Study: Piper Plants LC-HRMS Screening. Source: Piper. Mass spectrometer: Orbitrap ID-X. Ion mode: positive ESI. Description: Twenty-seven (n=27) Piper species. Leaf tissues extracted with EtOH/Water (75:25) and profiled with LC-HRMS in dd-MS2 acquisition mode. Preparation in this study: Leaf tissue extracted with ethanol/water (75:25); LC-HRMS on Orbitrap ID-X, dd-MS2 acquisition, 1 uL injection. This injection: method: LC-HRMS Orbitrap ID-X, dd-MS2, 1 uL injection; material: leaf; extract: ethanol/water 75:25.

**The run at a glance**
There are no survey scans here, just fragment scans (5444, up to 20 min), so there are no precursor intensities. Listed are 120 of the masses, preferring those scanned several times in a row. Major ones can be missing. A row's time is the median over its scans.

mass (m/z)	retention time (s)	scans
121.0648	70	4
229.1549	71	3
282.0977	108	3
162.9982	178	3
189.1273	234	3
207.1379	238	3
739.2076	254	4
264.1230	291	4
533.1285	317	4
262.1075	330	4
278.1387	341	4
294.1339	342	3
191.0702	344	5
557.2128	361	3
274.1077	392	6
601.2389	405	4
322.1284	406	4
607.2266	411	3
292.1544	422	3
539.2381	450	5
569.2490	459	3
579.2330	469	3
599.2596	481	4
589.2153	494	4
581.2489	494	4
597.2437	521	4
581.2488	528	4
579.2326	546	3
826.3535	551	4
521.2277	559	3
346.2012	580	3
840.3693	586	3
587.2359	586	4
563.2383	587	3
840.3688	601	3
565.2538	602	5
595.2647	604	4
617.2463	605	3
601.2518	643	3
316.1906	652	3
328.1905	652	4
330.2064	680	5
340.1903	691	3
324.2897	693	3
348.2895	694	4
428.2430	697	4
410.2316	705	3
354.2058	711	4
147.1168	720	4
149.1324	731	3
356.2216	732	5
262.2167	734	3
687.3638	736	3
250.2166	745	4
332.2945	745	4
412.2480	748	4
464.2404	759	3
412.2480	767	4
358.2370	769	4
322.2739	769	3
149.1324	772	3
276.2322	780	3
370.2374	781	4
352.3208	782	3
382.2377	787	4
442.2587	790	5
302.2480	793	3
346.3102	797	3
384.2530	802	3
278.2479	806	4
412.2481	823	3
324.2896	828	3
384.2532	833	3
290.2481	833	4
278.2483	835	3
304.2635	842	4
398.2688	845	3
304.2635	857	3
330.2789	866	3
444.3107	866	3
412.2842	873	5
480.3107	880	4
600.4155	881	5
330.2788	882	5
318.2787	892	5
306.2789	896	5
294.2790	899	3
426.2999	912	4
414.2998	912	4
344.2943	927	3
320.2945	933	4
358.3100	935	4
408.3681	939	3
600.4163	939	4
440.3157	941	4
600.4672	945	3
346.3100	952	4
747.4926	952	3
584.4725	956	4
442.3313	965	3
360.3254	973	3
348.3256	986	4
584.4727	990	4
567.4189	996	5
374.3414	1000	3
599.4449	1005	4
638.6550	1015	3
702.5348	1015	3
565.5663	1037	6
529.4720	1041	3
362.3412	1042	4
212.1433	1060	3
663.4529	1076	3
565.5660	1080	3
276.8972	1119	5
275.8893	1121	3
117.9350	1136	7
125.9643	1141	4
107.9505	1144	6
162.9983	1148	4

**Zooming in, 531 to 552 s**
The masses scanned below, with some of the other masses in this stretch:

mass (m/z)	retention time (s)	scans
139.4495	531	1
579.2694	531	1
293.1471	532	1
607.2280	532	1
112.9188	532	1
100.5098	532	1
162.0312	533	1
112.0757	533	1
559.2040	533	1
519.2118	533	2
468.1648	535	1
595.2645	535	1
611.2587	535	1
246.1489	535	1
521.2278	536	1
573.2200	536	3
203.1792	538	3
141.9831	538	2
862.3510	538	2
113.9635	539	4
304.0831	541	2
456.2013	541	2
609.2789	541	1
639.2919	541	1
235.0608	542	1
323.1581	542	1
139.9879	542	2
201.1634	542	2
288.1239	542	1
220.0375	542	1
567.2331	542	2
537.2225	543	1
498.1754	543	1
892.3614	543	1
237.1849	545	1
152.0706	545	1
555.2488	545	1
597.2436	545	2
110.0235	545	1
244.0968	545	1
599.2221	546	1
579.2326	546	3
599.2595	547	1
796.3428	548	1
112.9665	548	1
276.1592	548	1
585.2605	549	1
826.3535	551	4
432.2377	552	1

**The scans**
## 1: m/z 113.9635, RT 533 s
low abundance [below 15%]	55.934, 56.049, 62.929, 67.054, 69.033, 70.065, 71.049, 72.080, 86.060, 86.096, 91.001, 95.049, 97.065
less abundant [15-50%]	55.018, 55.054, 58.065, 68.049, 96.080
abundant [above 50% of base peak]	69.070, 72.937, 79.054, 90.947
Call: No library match. No formula scored well.

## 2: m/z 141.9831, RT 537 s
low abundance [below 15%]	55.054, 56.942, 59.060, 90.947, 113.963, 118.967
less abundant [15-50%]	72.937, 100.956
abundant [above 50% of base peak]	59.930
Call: Reads as inorganic or metal-containing ion.

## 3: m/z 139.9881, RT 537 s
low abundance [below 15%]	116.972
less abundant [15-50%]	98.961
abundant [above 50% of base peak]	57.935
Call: Reads as inorganic or metal-containing ion.

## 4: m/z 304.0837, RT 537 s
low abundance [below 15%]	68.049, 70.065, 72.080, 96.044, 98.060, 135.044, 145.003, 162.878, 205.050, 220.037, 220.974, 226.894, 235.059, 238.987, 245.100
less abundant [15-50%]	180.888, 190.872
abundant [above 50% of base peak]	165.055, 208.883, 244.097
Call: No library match. No formula scored well. Fragments with one fitting formula: 96.044 C5H6NO+, 72.080 C4H10N+, 68.049 C4H6N+.

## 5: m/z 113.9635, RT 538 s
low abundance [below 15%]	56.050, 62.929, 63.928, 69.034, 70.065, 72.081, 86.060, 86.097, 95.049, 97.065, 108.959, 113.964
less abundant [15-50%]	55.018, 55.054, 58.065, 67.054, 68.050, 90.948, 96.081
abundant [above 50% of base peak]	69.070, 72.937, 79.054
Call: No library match. No formula scored well.

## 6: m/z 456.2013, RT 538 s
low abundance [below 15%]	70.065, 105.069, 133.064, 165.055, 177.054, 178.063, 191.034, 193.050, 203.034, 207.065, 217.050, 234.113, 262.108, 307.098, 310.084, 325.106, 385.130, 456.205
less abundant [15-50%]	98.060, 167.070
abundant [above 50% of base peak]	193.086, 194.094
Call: The ion is C25H30NO7+.
Peak assignments:
  70.065 C4H8N+
  98.060 C5H8NO+
  105.069 C8H9+
  133.064 C9H9O+
  165.055 C9H9O3+
  167.070 C9H11O3+
  177.054 C10H9O3+
  191.034 C10H7O4+
  193.050 C10H9O4+
  193.086 C11H13O3+
  194.094 C11H14O3+•
  203.034 C11H7O4+
  207.065 C11H11O4+
  217.050 C12H9O4+
  234.113 C13H16NO3+
  262.108 C14H16NO4+
  325.106 C19H17O5+
  456.205 precursor

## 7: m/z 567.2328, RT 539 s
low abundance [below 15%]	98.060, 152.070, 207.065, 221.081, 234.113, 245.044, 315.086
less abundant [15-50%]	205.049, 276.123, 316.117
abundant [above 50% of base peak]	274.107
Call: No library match. Tentative formulas, best first: C30H35N2O9+, score 0.14. Fragments with one fitting formula: 152.070 C8H10NO2+, 98.060 C5H8NO+.

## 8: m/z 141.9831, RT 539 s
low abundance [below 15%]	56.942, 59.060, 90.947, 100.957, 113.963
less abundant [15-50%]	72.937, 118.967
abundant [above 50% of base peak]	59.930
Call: Reads as inorganic or metal-containing ion.

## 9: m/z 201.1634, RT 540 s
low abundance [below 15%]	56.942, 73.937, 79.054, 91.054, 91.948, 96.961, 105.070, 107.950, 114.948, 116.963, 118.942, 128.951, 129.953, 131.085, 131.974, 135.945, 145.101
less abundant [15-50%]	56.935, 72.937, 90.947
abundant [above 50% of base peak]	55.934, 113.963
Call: Tentative composition C15H21+. Much of the strong signal is not assigned to this ion.

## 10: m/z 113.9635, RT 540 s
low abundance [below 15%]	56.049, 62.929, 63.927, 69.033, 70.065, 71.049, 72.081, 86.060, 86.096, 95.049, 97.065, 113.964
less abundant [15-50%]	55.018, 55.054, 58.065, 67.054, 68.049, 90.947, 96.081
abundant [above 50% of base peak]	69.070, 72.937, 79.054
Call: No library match. No formula scored well.

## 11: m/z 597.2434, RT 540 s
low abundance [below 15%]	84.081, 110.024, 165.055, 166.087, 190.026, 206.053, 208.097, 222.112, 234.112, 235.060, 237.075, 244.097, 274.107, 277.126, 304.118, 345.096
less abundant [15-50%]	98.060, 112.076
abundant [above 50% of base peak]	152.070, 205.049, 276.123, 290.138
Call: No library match. Tentative formulas, best first: C31H37N2O10+, score 0.17. Fragments with one fitting formula: 152.070 C8H10NO2+, 112.076 C6H10NO+, 110.024 C5H4NO2+, 98.060 C5H8NO+, 84.081 C5H10N+.

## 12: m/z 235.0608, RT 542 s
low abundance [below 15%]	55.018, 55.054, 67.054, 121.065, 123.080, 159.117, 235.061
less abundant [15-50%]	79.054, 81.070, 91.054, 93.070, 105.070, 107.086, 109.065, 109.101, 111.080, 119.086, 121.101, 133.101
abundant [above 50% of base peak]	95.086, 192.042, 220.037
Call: Ion C12H11O5+, likely [M+H]+ of C12H10O5; structure open.
Peak assignments:
  55.018 C3H3O+
  55.054 C4H7+
  67.054 C5H7+
  79.054 C6H7+
  91.054 C7H7+
  105.070 C8H9+
  119.086 C9H11+
  121.065 C8H9O+
  192.042 C10H8O4+•
  220.037 C11H8O5+•
  235.061 precursor

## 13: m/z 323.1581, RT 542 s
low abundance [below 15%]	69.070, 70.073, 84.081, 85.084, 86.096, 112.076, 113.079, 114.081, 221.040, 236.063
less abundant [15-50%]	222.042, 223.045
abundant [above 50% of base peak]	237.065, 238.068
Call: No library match. No formula scored well. Fragments with one fitting formula: 112.076 C6H10NO+, 84.081 C5H10N+, 69.070 C5H9+.

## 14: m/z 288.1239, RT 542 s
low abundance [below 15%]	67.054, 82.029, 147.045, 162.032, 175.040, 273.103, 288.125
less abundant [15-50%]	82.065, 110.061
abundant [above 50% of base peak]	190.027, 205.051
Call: Tentative composition C16H18NO4+. This ion alone may not settle the call.
Peak assignments:
  67.054 C5H7+
  82.029 C4H4NO+
  82.065 C5H8N+
  110.061 C6H8NO+
  288.125 precursor

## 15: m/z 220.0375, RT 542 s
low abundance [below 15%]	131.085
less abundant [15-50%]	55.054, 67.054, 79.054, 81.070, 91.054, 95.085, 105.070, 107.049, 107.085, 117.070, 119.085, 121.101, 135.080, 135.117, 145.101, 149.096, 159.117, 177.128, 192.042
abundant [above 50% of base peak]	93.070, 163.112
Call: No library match. No formula scored well. Mass differences fit CO to 192.042. Fragments with one fitting formula: 107.049 C7H7O+, 81.070 C6H9+, 79.054 C6H7+, 67.054 C5H7+, 55.054 C4H7+.

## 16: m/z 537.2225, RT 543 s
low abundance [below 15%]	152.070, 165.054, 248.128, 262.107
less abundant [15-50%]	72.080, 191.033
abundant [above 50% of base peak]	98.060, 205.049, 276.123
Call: The ion is C29H33N2O8+. Likely class: Benzodioxoles.
Peak assignments:
  72.080 C4H10N+
  98.060 C5H8NO+
  165.054 C9H9O3+
  191.033 C10H7O4+
  205.049 C11H9O4+
  248.128 C14H18NO3+
  262.107 C14H16NO4+
  276.123 C15H18NO4+

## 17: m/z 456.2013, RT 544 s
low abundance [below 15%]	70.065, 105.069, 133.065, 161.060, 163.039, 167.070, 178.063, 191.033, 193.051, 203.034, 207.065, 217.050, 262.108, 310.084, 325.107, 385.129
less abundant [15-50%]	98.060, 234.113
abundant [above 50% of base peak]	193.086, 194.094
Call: The ion is C25H30NO7+.
Peak assignments:
  70.065 C4H8N+
  98.060 C5H8NO+
  133.065 C9H9O+
  163.039 C9H7O3+
  167.070 C9H11O3+
  191.033 C10H7O4+
  193.086 C11H13O3+
  194.094 C11H14O3+•
  203.034 C11H7O4+
  207.065 C11H11O4+
  217.050 C12H9O4+
  234.113 C13H16NO3+
  262.108 C14H16NO4+
  325.107 C19H17O5+
  385.129 C21H21O7+ loss of C4H9N

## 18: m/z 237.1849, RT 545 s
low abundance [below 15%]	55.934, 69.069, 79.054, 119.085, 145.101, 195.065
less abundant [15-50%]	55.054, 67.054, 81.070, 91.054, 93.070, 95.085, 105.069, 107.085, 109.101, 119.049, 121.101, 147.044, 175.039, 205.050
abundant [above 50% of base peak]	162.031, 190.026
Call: The ion is C15H25O2+.
Peak assignments:
  55.054 C4H7+
  67.054 C5H7+
  69.069 C5H9+
  79.054 C6H7+
  81.070 C6H9+
  91.054 C7H7+
  93.070 C7H9+
  95.085 C7H11+
  105.069 C8H9+
  107.085 C8H11+
  109.101 C8H13+
  119.049 C8H7O+
  119.085 C9H11+
  121.101 C9H13+

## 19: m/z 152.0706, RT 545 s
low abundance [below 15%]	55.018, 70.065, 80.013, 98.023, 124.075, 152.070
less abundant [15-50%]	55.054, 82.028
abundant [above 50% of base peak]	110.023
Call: The ion is C8H10NO2+.
Peak assignments:
  55.018 C3H3O+ loss of C5H7NO
  55.054 C4H7+ loss of C4H3NO2
  70.065 C4H8N+ loss of C4H2O2
  80.013 C4H2NO+ loss of C4H8O
  82.028 C4H4NO+ loss of C4H6O
  98.023 C4H4NO2+ loss of C4H6
  110.023 C5H4NO2+ loss of C3H6
  152.070 precursor

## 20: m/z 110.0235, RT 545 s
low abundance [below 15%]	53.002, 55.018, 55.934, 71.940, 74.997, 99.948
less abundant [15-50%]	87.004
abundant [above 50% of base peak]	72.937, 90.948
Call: The ion is C5H4NO2+. May be an in-source fragment. Much of the strong signal is not assigned to this ion.

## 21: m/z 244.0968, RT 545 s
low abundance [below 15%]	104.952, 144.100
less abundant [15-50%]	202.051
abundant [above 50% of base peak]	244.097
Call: The ion is C14H14NO3+. This scan alone may not settle the call.

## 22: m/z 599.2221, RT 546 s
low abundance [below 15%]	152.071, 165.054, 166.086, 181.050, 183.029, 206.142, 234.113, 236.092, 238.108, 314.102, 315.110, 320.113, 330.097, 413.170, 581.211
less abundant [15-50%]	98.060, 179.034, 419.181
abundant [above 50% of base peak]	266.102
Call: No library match. Tentative formulas, best first: C30H35N2O11+, score 0.13. Fragments with one fitting formula: 166.086 C9H12NO2+, 152.071 C8H10NO2+, 98.060 C5H8NO+.

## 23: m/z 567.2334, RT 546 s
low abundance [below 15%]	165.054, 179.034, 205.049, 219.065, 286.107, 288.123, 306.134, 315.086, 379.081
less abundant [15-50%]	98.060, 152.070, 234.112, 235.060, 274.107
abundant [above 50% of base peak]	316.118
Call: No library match. Tentative formulas, best first: C30H35N2O9+, score 0.24. Fragments with one fitting formula: 152.070 C8H10NO2+, 98.060 C5H8NO+.

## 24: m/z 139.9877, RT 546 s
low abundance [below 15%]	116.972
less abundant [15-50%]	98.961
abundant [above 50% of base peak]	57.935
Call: Reads as inorganic or metal-containing ion.

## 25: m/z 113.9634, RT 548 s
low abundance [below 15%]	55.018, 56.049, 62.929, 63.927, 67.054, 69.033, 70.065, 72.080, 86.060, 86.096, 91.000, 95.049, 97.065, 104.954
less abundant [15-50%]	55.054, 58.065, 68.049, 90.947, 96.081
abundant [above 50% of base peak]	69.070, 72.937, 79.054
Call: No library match. No formula scored well.

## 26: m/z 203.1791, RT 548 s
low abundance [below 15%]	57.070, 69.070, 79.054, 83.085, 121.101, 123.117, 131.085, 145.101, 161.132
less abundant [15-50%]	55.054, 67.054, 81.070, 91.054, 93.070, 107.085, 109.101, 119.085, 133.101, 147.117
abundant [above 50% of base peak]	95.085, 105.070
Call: The ion is C15H23+.
Peak assignments:
  55.054 C4H7+
  57.070 C4H9+
  67.054 C5H7+
  69.070 C5H9+
  79.054 C6H7+
  81.070 C6H9+
  83.085 C6H11+
  91.054 C7H7+
  93.070 C7H9+
  95.085 C7H11+
  105.070 C8H9+ loss of C7H14
  107.085 C8H11+ loss of C7H12
  109.101 C8H13+ loss of C7H10
  119.085 C9H11+ loss of C6H12
  121.101 C9H13+ loss of C6H10
  123.117 C9H15+ loss of C6H8
  133.101 C10H13+ loss of C5H10
  145.101 C11H13+ loss of C4H10
  147.117 C11H15+ loss of C4H8
  161.132 C12H17+ loss of C3H6

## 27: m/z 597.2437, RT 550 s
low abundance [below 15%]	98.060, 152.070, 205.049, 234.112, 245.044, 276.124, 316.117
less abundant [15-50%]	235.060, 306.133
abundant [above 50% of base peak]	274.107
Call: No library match. Tentative formulas, best first: C31H37N2O10+, score 0.27. Fragments with one fitting formula: 152.070 C8H10NO2+, 98.060 C5H8NO+.

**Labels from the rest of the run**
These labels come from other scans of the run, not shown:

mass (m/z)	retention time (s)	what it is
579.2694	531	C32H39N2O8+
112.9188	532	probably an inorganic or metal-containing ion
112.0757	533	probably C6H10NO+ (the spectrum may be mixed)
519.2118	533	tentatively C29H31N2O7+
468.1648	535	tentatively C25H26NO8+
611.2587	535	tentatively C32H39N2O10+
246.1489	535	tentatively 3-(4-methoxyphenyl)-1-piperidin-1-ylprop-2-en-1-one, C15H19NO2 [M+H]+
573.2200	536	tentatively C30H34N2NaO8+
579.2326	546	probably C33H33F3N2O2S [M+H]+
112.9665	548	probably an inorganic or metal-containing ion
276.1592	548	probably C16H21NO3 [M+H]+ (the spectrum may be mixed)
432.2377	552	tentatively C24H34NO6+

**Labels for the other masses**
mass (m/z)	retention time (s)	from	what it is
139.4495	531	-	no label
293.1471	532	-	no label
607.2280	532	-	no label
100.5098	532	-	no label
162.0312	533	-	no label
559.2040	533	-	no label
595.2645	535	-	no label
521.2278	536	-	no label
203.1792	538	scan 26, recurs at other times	C15H23+ (perhaps background, or a peak's tail)
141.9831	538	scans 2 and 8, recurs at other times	probably an inorganic or metal-containing ion (perhaps background, or a peak's tail)
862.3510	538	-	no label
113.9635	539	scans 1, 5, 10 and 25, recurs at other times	no label (perhaps background, or a peak's tail)
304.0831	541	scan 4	no label
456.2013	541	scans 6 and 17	C25H30NO7+
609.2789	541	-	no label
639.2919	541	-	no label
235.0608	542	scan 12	probably C12H10O5 [M+H]+
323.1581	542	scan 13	no label
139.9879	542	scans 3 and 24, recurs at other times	probably an inorganic or metal-containing ion (perhaps background, or a peak's tail)
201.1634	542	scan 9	tentatively C15H21+ (the spectrum may be mixed)
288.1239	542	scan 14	tentatively C16H18NO4+
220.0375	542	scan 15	no label
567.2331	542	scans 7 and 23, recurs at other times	no label (perhaps background, or a peak's tail)
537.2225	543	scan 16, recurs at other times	C29H33N2O8+ (perhaps background, or a peak's tail)
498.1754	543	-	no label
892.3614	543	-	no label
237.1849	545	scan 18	C15H25O2+
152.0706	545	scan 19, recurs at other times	C8H10NO2+ (perhaps background, or a peak's tail)
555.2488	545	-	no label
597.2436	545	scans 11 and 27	no label
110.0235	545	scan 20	probably C5H4NO2+ (the spectrum may be mixed)
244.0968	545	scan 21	probably C14H14NO3+
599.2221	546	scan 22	no label
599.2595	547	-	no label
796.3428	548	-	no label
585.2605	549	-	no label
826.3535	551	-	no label